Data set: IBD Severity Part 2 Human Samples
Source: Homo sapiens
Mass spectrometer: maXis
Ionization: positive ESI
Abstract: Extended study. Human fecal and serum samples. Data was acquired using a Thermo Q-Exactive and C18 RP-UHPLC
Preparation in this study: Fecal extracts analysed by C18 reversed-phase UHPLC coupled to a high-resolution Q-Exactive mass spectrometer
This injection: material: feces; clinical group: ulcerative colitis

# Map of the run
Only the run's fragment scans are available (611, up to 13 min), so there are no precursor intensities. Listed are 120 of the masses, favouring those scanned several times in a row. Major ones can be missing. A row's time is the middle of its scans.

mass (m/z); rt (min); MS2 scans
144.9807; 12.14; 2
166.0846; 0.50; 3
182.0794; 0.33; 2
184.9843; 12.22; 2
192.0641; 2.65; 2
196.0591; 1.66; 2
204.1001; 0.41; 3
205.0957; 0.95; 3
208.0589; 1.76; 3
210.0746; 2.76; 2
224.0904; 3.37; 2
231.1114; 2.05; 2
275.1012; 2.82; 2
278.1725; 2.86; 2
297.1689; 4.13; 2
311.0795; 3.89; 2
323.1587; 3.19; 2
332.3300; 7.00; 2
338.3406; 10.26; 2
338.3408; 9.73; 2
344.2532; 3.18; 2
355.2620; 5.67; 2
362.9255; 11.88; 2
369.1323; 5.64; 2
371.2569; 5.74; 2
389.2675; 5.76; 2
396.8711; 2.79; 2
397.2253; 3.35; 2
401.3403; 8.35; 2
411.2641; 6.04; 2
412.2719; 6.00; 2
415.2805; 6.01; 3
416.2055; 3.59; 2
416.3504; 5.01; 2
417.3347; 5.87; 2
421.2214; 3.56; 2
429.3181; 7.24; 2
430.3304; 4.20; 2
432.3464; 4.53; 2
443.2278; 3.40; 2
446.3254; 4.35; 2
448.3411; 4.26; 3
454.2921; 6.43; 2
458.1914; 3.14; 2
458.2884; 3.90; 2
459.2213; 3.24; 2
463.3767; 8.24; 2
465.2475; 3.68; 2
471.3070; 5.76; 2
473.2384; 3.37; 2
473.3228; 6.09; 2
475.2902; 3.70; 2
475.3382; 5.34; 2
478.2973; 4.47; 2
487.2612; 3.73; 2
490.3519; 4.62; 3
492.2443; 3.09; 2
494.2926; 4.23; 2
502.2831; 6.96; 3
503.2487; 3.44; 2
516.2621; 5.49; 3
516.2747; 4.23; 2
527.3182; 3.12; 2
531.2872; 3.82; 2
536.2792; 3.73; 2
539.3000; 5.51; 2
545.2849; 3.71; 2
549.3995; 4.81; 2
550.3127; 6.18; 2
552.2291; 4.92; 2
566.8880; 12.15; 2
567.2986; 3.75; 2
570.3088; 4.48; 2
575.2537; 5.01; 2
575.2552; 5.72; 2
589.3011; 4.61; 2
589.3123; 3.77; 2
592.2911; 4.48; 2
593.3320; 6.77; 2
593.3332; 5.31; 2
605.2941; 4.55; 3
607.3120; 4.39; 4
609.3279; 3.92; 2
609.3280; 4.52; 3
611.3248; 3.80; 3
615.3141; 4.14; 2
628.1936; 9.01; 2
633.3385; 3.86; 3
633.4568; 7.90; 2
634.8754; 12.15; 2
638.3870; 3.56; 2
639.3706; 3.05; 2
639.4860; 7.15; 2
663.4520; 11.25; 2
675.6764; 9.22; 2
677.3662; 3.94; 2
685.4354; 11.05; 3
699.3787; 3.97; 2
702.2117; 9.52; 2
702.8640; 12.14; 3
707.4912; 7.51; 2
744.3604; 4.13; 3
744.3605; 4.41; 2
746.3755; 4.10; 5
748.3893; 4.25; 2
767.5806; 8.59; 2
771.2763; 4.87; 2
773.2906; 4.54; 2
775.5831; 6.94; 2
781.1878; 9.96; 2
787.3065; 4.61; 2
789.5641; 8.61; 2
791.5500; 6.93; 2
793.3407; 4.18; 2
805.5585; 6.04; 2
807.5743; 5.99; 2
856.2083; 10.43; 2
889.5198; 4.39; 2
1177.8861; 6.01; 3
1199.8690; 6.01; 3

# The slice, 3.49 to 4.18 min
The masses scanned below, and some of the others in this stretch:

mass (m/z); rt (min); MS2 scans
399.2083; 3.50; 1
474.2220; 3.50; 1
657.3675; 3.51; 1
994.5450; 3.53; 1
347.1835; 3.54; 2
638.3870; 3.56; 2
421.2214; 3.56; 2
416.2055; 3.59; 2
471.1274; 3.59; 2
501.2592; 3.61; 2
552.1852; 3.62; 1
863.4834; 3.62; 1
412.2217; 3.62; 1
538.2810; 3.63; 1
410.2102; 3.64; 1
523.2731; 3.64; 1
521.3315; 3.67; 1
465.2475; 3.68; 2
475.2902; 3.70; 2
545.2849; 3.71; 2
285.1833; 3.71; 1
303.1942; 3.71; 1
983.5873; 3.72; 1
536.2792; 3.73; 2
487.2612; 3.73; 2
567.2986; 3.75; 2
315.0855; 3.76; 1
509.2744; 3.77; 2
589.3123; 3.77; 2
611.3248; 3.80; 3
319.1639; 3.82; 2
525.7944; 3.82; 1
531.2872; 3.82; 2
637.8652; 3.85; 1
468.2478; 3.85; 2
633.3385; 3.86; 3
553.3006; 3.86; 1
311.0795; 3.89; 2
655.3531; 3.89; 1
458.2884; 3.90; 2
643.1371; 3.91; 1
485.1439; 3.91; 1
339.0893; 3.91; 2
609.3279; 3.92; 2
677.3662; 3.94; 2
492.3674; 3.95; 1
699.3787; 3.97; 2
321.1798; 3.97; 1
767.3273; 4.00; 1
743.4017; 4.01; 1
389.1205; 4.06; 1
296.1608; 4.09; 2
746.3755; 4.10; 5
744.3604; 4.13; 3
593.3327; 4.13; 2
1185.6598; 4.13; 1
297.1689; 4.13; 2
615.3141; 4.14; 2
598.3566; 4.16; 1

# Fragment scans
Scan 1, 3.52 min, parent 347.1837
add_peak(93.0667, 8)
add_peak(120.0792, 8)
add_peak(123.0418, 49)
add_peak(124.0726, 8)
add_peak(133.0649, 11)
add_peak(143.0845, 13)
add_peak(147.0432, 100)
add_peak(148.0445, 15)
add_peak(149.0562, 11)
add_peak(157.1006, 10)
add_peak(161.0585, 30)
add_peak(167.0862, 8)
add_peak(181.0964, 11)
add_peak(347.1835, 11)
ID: Ion C20H27O5+, likely [M+H]+ of C20H26O5; structure open.
Peaks: m/z 347.1835 precursor; m/z 161.0585 C10H9O2+; m/z 157.1006 C12H13+; m/z 147.0432 C9H7O2+; m/z 143.0845 C11H11+

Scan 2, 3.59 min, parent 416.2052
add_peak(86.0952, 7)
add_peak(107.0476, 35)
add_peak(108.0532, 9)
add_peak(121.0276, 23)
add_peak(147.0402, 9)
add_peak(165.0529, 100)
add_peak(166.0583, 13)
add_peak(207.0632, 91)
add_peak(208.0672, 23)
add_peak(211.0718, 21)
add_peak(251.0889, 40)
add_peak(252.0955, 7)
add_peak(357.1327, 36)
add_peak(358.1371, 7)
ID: Best ion formula, uncertain: C23H30NO6+.
Peaks: m/z 357.1327 C20H21O6+ (loss of C3H9N); m/z 251.0889 C13H15O5+; m/z 207.0632 C11H11O4+; m/z 165.0529 C9H9O3+; m/z 121.0276 C7H5O2+; m/z 107.0476 C7H7O+; m/z 86.0952 C5H12N+

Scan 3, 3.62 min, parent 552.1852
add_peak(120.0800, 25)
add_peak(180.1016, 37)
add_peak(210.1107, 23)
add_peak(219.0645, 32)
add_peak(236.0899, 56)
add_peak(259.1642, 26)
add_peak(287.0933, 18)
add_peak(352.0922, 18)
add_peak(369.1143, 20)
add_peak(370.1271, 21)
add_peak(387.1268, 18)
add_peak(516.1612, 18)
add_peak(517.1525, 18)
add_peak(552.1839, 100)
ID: Precursor loses 2 H2O to 516.1612. Small ions: 120.0800 C8H10N+. Commonly read as 120.0800 (phenylalanine immonium), though other structures fit.

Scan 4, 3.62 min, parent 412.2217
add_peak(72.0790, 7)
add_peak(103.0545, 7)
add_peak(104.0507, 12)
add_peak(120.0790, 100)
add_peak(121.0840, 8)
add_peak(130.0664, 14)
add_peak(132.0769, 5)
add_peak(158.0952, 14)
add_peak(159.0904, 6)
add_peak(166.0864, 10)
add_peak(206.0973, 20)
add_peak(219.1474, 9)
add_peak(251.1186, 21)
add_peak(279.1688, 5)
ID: Best ion formula, uncertain: C23H30N3O4+.
Candidates for C23H29N3O4 [M+H]+, with the chance of each: Phe-Val-Phe, CC(C)C(NC(=O)C(N)Cc1ccccc1)C(=O)NC(Cc1ccccc1)C(=O)O 0.23; Val-Phe-Phe, CC(C)C(N)C(=O)NC(Cc1ccccc1)C(=O)NC(Cc1ccccc1)C(=O)O 0.09; something else 0.68
Peaks: m/z 279.1688 C15H23N2O3+; m/z 219.1474 C13H19N2O+; m/z 159.0904 C10H11N2+; m/z 158.0952 C11H12N+; m/z 120.0790 C8H10N+; m/z 72.0790 C4H10N+

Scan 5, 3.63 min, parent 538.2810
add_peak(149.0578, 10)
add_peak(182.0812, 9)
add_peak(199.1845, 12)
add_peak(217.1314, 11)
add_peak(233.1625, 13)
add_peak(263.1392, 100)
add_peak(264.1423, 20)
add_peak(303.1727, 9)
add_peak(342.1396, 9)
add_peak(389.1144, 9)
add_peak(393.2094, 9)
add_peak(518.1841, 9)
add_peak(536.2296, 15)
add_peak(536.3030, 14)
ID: No confident match or formula.

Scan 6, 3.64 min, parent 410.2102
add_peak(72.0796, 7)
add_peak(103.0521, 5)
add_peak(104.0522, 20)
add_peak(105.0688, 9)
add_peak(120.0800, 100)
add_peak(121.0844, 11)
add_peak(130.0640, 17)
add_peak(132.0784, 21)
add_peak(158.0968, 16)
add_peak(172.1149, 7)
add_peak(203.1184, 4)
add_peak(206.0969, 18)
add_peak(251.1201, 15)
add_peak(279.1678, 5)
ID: [M+H]+ of C20H31N3O4S; a weak lead is Met-Phe-Leu, CSCCC(N)C(=O)NC(Cc1ccccc1)C(=O)NC(CC(C)C)C(=O)O or something close to it. Class: Polypeptides.
Peaks: m/z 279.1678 C15H23N2O3+; m/z 251.1201 C13H19N2OS+; m/z 206.0969 C12H16NS+; m/z 203.1184 C9H19N2OS+; m/z 172.1149 C9H18NS+; m/z 130.0640 C9H8N+; m/z 120.0800 C8H10N+; m/z 105.0688 C8H9+; m/z 104.0522 C4H10NS+; m/z 72.0796 C4H10N+

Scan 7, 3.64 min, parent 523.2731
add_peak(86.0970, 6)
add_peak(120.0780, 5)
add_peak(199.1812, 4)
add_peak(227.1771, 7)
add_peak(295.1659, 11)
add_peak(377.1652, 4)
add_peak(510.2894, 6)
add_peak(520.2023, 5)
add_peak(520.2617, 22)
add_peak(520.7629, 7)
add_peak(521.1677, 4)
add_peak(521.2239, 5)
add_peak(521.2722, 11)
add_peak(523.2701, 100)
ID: Unassigned.

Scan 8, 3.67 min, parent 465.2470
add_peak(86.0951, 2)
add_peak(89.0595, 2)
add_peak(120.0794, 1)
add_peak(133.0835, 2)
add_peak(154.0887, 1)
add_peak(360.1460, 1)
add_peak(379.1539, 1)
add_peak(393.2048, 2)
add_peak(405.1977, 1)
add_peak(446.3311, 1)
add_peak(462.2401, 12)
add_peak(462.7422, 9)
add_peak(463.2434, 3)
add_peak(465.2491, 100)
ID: Best ion formula, uncertain: C26H33N4O4+. This spectrum alone may not be enough to confirm it.

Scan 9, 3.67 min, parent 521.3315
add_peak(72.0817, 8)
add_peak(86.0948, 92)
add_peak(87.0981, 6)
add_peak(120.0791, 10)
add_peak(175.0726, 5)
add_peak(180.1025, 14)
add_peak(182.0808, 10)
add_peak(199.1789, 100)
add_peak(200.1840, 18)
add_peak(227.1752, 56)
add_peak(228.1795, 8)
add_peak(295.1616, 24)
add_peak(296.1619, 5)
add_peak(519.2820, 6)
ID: Small ions: 120.0791 C8H10N+, 86.0948 C5H12N+. Commonly read as 86.0948 (leucine or isoleucine immonium), though other structures fit.

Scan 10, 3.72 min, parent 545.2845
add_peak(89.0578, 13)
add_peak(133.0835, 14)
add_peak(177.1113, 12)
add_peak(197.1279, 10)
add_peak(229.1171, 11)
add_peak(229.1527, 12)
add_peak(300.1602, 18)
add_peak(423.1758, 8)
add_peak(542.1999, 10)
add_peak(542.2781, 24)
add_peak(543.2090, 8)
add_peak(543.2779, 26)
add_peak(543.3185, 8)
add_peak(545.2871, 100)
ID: Small ions: 89.0578 C4H9O2+. Commonly read as 89.0578 (polyethylene glycol unit), though other structures fit.

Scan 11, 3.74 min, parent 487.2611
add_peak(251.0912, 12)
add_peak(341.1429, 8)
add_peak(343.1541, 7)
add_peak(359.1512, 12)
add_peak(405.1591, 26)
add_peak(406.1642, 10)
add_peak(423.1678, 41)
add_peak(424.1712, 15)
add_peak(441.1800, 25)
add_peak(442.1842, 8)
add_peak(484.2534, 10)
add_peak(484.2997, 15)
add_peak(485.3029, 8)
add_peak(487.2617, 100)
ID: Unknown.

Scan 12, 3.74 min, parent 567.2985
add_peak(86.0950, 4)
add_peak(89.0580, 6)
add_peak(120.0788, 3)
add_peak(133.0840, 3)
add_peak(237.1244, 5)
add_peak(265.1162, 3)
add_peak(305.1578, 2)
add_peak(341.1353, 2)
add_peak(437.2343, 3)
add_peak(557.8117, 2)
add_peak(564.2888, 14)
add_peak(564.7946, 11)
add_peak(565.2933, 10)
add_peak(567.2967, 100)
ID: Small ions: 89.0580 C4H9O2+, 86.0950 C5H12N+. Commonly read as 89.0580 (polyethylene glycol unit), 86.0950 (leucine or isoleucine immonium), though other structures fit.

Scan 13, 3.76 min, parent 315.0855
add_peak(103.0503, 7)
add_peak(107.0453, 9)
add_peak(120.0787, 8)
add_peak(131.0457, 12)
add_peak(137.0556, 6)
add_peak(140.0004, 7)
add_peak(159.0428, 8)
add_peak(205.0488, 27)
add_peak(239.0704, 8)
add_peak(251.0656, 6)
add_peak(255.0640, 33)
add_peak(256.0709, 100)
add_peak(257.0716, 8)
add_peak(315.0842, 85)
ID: Best ion formula, uncertain: C17H15O6+.
Peaks: m/z 315.0842 precursor; m/z 256.0709 C15H12O4+•; m/z 255.0640 C15H11O4+ (loss of C2H4O2); m/z 205.0488 C11H9O4+; m/z 159.0428 C10H7O2+

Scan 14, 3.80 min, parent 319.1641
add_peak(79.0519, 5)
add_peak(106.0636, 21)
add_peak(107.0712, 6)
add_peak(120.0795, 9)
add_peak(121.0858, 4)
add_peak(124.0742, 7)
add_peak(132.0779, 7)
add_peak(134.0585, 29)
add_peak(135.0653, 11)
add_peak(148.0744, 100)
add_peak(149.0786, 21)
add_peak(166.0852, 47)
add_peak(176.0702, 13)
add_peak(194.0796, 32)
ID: Ion C17H23N2O4+, likely [M+H]+ of C17H22N2O4; structure open.
Peaks: m/z 194.0796 C10H12NO3+; m/z 176.0702 C10H10NO2+; m/z 166.0852 C9H12NO2+; m/z 148.0744 C9H10NO+; m/z 134.0585 C8H8NO+; m/z 124.0742 C7H10NO+; m/z 120.0795 C8H10N+; m/z 106.0636 C7H8N+

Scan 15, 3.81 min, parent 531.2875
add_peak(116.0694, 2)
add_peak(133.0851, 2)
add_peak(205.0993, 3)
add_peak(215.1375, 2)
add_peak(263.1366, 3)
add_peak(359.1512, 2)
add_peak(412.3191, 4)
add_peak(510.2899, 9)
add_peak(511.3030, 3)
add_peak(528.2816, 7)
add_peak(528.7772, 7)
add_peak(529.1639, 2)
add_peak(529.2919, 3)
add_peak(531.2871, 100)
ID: Small ions: 116.0694 C5H10NO2+.

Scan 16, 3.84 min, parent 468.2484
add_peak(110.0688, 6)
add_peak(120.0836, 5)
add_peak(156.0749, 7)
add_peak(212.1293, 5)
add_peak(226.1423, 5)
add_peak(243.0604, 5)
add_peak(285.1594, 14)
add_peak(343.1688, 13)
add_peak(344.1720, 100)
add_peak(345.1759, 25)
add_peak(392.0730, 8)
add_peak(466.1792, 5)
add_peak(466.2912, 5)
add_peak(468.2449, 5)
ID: Best ion formula, uncertain: C26H34N3O5+. This scan alone may not settle the call.
Peaks: m/z 468.2449 precursor; m/z 285.1594 C22H21+; m/z 226.1423 C12H20NO3+; m/z 156.0749 C6H10N3O2+

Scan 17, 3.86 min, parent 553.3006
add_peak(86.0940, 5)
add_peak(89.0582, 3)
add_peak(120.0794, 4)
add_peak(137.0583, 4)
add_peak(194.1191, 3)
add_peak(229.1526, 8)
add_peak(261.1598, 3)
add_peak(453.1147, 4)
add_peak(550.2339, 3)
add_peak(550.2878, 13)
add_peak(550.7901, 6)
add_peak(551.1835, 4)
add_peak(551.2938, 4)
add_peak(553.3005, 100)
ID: Small ions: 120.0794 C8H10N+, 89.0582 C4H9O2+. Commonly read as 120.0794 (phenylalanine immonium), 89.0582 (polyethylene glycol unit), though other structures fit.

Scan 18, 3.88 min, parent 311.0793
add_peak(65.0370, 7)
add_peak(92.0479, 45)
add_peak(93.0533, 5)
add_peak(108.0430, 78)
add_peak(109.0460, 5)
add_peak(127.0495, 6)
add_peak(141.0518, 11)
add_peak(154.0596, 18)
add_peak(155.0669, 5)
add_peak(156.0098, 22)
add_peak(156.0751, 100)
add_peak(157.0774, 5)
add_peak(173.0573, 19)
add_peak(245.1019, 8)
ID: Putatively Sulfadimethoxine (C12H14N4O4S, [M+H]+): O=S(=O)(Nc1cc(OC)nc(OC)n1)c1ccc(N)cc1.
Peaks: m/z 245.1019 C12H13N4O2+ (loss of H2O2S); m/z 156.0751 C6H10N3O2+ from *Nc1cc(OC)nc(OC)n1; m/z 156.0098 C6H6NO2S+ from *S(=O)(=O)c1ccc(N)cc1; m/z 154.0596 C6H8N3O2+ from *Nc1cc(OC)nc(OC)n1; m/z 141.0518 C5H7N3O2+•; m/z 127.0495 C5H7N2O2+; m/z 108.0430 C6H6NO+; m/z 92.0479 C6H6N+ from *c1ccc(N)cc1; m/z 65.0370 C5H5+

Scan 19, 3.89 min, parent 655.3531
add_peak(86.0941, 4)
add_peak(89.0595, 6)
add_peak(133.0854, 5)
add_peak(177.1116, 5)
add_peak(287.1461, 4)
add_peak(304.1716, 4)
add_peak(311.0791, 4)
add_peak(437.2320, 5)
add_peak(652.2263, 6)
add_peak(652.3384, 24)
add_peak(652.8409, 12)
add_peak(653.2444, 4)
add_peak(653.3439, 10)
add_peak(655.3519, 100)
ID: Small ions: 133.0854 C6H13O3+, 89.0595 C4H9O2+. Commonly read as 133.0854 (polyethylene glycol unit), 89.0595 (polyethylene glycol unit), though other structures fit.

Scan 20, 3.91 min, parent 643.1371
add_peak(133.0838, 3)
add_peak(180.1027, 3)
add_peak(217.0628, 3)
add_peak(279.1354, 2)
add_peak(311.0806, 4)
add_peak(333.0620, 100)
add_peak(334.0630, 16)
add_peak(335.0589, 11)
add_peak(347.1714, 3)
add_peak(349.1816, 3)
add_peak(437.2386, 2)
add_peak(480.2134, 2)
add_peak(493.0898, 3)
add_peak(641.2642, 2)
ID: Appears at about the same time as scan 18, and the two masses fit one molecule, C12H14N4O4S, as [M+H]+ there and [2M+Na]+ here. The ion is then C24H28N8NaO8S2+.

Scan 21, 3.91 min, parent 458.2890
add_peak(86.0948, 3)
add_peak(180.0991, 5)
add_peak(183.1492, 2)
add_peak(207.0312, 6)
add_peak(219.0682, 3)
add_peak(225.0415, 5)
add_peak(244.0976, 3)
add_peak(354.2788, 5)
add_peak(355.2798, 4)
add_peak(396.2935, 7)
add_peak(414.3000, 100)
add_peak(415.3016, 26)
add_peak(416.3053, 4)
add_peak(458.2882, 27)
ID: Best ion formula, uncertain: C27H40NO5+. This scan alone may not settle the call.

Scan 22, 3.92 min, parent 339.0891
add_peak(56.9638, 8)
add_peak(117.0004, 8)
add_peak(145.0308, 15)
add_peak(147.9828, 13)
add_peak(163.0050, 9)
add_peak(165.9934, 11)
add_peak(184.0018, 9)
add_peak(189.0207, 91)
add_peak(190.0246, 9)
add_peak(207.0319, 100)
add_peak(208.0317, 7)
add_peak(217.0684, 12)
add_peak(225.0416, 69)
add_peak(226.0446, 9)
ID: Reads as siloxane background ion.

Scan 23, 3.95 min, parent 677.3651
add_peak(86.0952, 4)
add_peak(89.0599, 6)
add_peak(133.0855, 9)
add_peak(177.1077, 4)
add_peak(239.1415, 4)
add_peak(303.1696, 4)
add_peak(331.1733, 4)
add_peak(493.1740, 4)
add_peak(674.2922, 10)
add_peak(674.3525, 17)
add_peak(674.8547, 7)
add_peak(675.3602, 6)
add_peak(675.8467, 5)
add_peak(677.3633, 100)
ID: Small ions: 133.0855 C6H13O3+, 89.0599 C4H9O2+, 86.0952 C5H12N+. Commonly read as 133.0855 (polyethylene glycol unit), 89.0599 (polyethylene glycol unit), 86.0952 (leucine or isoleucine immonium), though other structures fit.

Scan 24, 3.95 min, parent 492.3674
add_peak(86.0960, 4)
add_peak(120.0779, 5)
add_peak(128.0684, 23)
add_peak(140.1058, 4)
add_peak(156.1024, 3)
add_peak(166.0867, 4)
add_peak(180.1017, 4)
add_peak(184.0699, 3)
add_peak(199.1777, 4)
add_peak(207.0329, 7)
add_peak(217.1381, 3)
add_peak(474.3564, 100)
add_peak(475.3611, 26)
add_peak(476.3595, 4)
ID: Ion C29H50NO5+, likely [M+H]+ of C29H49NO5; structure open.
Peaks: m/z 474.3564 C29H48NO4+ (loss of H2O); m/z 128.0684 C6H10NO2+

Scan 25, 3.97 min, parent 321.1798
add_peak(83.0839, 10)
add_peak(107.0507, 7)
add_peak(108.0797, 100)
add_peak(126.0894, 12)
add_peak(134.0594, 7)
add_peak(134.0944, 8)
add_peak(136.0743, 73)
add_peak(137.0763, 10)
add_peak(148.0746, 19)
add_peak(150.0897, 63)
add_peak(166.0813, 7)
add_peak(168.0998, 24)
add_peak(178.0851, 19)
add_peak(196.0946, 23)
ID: Ion C17H25N2O4+, likely [M+H]+ of C17H24N2O4; structure open. This scan alone may not settle the call.
Peaks: m/z 196.0946 C10H14NO3+; m/z 178.0851 C10H12NO2+; m/z 168.0998 C9H14NO2+; m/z 150.0897 C9H12NO+; m/z 148.0746 C9H10NO+; m/z 136.0743 C8H10NO+; m/z 134.0944 C9H12N+; m/z 134.0594 C8H8NO+; m/z 126.0894 C7H12NO+; m/z 108.0797 C7H10N+; m/z 83.0839 C6H11+

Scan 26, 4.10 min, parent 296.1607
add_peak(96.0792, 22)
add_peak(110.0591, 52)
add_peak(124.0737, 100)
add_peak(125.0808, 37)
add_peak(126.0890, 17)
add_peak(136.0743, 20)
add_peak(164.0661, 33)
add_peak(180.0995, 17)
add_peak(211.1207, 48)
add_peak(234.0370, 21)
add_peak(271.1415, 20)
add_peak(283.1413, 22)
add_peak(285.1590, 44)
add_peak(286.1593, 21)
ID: Not annotated.

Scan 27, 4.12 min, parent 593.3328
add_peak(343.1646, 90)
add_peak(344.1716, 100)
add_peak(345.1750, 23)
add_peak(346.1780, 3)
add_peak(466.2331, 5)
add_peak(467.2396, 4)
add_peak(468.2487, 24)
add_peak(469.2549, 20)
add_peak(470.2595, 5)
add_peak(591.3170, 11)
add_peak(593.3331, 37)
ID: Ion C33H45N4O6+, likely [M+H]+ of C33H44N4O6; structure open.
Candidates for C33H44N4O6 [M+H]+, with the chance of each: CCC1=C(C)C(=O)NC1CC1=NC(=Cc2[nH]c(CC3NC(=O)C(CC)C3C)c(C)c2CCC(=O)O)C(CCC(=O)O)=C1C (in silico) 0.12; CCC=C(C)C(Cc1[nH]c(C=C2N=C(CC3NC(=O)C(C)=C3CC)C(C)=C2CCC(=O)O)c(CCC(=O)O)c1C)NC=O 0.04; something else 0.84
Peaks: m/z 593.3331 precursor; m/z 469.2549 C28H37O6+; m/z 468.2487 C31H34NO3+; m/z 467.2396 C28H35O6+; m/z 466.2331 C31H32NO3+; m/z 344.1716 C22H22N3O+

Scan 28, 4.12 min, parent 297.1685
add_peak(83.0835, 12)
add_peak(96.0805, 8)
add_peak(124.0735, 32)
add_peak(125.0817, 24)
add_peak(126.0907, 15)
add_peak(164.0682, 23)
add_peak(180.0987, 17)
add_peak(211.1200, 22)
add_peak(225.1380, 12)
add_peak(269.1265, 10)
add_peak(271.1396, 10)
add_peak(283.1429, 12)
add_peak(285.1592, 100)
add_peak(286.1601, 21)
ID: Small ions: 126.0907 C7H12NO+, 96.0805 C6H10N+.

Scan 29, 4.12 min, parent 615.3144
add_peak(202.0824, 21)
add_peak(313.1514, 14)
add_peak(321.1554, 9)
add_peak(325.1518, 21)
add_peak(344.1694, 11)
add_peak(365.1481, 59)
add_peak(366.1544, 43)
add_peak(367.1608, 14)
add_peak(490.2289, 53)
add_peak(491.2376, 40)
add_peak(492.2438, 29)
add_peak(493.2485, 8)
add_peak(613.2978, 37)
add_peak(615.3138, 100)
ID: Comes out with scan 27, and together they fit one molecule, C33H44N4O6, as [M+H]+ there and [M+Na]+ here. [M+Na]+ of C33H44N4O6; best candidate, uncertain: Urobilinogen, CCC1=C(C)C(Cc2[nH]c(Cc3[nH]c(CC4NC(=O)C(C)=C4CC)c(C)c3CCC(=O)O)c(CCC(=O)O)c2C)NC1=O.
Candidates for C33H44N4O6 [M+Na]+, with the chance of each: Urobilinogen, CCC1=C(C)C(Cc2[nH]c(Cc3[nH]c(CC4NC(=O)C(C)=C4CC)c(C)c3CCC(=O)O)c(CCC(=O)O)c2C)NC1=O 0.60; CCC1=C(C)C(Cc2[nH]c(Cc3[nH]c(CC4NC(=O)C(CC)=C4C)c(C)c3CCC(=O)O)c(CCC(=O)O)c2C)NC1=O 0.05; something else 0.35
Peaks: m/z 615.3138 precursor; m/z 366.1544 C22H21N3NaO+; m/z 344.1694 C20H23N3NaO+; m/z 202.0824 C10H13NNaO2+

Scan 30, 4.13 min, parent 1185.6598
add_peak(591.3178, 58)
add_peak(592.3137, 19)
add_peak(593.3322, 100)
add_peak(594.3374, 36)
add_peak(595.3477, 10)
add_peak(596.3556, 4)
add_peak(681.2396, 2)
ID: Comes out with scan 29, and together they fit one molecule, C33H44N4O6, as [M+Na]+ there and [2M+H]+ here. The ion is then C66H89N8O12+.

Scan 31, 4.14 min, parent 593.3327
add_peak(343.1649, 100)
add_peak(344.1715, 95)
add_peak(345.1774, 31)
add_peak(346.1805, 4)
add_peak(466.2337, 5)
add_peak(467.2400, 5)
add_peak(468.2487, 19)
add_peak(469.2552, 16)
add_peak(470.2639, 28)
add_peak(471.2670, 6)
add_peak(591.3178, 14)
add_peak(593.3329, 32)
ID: Elutes with scan 29, and together they fit one molecule, C33H44N4O6, as [M+Na]+ there and [M+H]+ here. So this ion is probably C33H45N4O6+.
Candidates for C33H44N4O6 [M+H]+, with the chance of each: CCC1=C(C)C(=O)NC1CC1=NC(=Cc2[nH]c(CC3NC(=O)C(CC)C3C)c(C)c2CCC(=O)O)C(CCC(=O)O)=C1C (in silico) 0.12; CCC=C(C)C(Cc1[nH]c(C=C2N=C(CC3NC(=O)C(C)=C3CC)C(C)=C2CCC(=O)O)c(CCC(=O)O)c1C)NC=O 0.04; something else 0.84
Peaks: m/z 593.3329 precursor; m/z 469.2552 C28H37O6+; m/z 468.2487 C31H34NO3+; m/z 467.2400 C28H35O6+; m/z 466.2337 C31H32NO3+; m/z 344.1715 C22H22N3O+

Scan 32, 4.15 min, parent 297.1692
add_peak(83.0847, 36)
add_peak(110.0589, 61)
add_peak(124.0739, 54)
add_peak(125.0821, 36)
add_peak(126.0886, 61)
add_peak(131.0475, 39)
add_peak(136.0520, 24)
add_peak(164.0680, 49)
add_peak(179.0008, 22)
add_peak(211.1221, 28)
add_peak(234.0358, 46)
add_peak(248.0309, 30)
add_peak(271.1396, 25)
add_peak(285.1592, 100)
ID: Small ions: 83.0847 C6H11+.

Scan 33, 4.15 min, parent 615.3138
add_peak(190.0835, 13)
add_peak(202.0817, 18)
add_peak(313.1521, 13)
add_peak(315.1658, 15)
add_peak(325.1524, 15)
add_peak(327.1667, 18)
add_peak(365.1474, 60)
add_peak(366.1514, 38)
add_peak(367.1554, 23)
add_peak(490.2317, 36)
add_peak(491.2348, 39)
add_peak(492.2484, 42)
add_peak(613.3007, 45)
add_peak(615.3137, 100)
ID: Elutes with scan 27, and the two masses fit one molecule, C33H44N4O6, as [M+H]+ there and [M+Na]+ here. [M+Na]+ of C33H44N4O6; best candidate, uncertain: Urobilinogen, CCC1=C(C)C(Cc2[nH]c(Cc3[nH]c(CC4NC(=O)C(C)=C4CC)c(C)c3CCC(=O)O)c(CCC(=O)O)c2C)NC1=O. Class: Tetrapyrroles and derivatives.
Candidates for C33H44N4O6 [M+Na]+, with the chance of each: Urobilinogen, CCC1=C(C)C(Cc2[nH]c(Cc3[nH]c(CC4NC(=O)C(C)=C4CC)c(C)c3CCC(=O)O)c(CCC(=O)O)c2C)NC1=O 0.59; CCC1=C(C)C(Cc2[nH]c(Cc3[nH]c(CC4NC(=O)C(CC)=C4C)c(C)c3CCC(=O)O)c(CCC(=O)O)c2C)NC1=O 0.05; something else 0.36
Peaks: m/z 615.3137 precursor; m/z 491.2348 C28H36NaO6+

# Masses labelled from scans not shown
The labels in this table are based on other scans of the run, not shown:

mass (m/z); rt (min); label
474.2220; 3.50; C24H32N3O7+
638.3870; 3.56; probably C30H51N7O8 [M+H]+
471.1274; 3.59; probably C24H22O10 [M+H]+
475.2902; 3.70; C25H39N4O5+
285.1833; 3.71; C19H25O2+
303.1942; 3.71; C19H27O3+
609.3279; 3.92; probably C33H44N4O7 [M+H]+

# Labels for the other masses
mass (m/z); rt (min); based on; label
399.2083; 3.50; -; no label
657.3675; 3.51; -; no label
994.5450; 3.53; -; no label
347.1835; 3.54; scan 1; probably C20H26O5 [M+H]+
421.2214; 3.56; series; likely a PEG-type polymer or detergent, in a series 44.026 Da apart in neutral mass
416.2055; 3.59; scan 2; tentatively C23H30NO6+
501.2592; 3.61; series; likely a PEG-type polymer or detergent, in a series 44.026 Da apart in neutral mass
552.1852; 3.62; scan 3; no label
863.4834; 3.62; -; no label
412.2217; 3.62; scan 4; tentatively C23H30N3O4+
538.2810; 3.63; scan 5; no label
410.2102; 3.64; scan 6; tentatively Met-Phe-Leu or an isomer, C20H31N3O4S [M+H]+
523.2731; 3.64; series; likely a PEG-type polymer or detergent, in a series 44.026 Da apart in neutral mass
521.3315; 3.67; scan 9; no label
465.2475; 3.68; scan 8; tentatively C26H33N4O4+
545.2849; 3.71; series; likely a PEG-type polymer or detergent, in a series 44.026 Da apart in neutral mass
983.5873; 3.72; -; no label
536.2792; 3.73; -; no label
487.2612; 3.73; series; likely a PEG-type polymer or detergent, in a series 44.026 Da apart in neutral mass
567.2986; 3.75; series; likely a PEG-type polymer or detergent, in a series 44.026 Da apart in neutral mass
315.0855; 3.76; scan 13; tentatively C17H15O6+
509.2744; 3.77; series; likely a PEG-type polymer or detergent, in a series 44.026 Da apart in neutral mass
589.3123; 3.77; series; likely a PEG-type polymer or detergent, in a series 44.026 Da apart in neutral mass
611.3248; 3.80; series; likely a PEG-type polymer or detergent, in a series 44.026 Da apart in neutral mass
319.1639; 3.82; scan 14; probably C17H22N2O4 [M+H]+
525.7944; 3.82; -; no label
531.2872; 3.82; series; likely a PEG-type polymer or detergent, in a series 44.026 Da apart in neutral mass
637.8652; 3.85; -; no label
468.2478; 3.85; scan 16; tentatively C26H34N3O5+
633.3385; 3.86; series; likely a PEG-type polymer or detergent, in a series 44.026 Da apart in neutral mass
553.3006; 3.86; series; likely a PEG-type polymer or detergent, in a series 44.026 Da apart in neutral mass
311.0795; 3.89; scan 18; putatively Sulfadimethoxine, C12H14N4O4S [M+H]+, often an added standard
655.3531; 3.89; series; likely a PEG-type polymer or detergent, in a series 44.026 Da apart in neutral mass
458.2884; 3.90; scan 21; tentatively C27H40NO5+
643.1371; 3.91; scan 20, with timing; probably [2M+Na]+ of the molecule that gives 311.0795 (putatively Sulfadimethoxine), often an added standard
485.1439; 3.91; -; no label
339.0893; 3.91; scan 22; probably a siloxane background ion
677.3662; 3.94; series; likely a PEG-type polymer or detergent, in a series 44.026 Da apart in neutral mass
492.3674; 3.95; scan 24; probably C29H49NO5 [M+H]+
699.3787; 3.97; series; likely a PEG-type polymer or detergent, in a series 44.026 Da apart in neutral mass
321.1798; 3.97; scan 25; probably C17H24N2O4 [M+H]+
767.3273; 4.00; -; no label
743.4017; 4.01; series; likely a PEG-type polymer or detergent, in a series 44.026 Da apart in neutral mass
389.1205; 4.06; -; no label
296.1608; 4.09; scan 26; no label
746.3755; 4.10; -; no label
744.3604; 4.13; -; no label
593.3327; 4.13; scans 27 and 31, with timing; probably [M+H]+ of the molecule that gives 615.3141 (tentatively Urobilinogen)
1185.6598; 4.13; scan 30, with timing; probably [2M+H]+ of the molecule that gives 615.3141 (tentatively Urobilinogen)
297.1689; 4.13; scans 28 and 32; no label
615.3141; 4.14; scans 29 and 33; tentatively Urobilinogen, C33H44N4O6 [M+Na]+
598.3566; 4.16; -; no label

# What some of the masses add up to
- At 3.89 min, 2 masses probably come from one molecule, putatively Sulfadimethoxine (C12H14N4O4S), often an added standard: 311.0795 [M+H]+ and 643.1371 [2M+Na]+.
- At 4.14 min, 3 masses probably come from one molecule, tentatively Urobilinogen (C33H44N4O6): 615.3141 [M+Na]+, 593.3327 [M+H]+ and 1185.6598 [2M+H]+.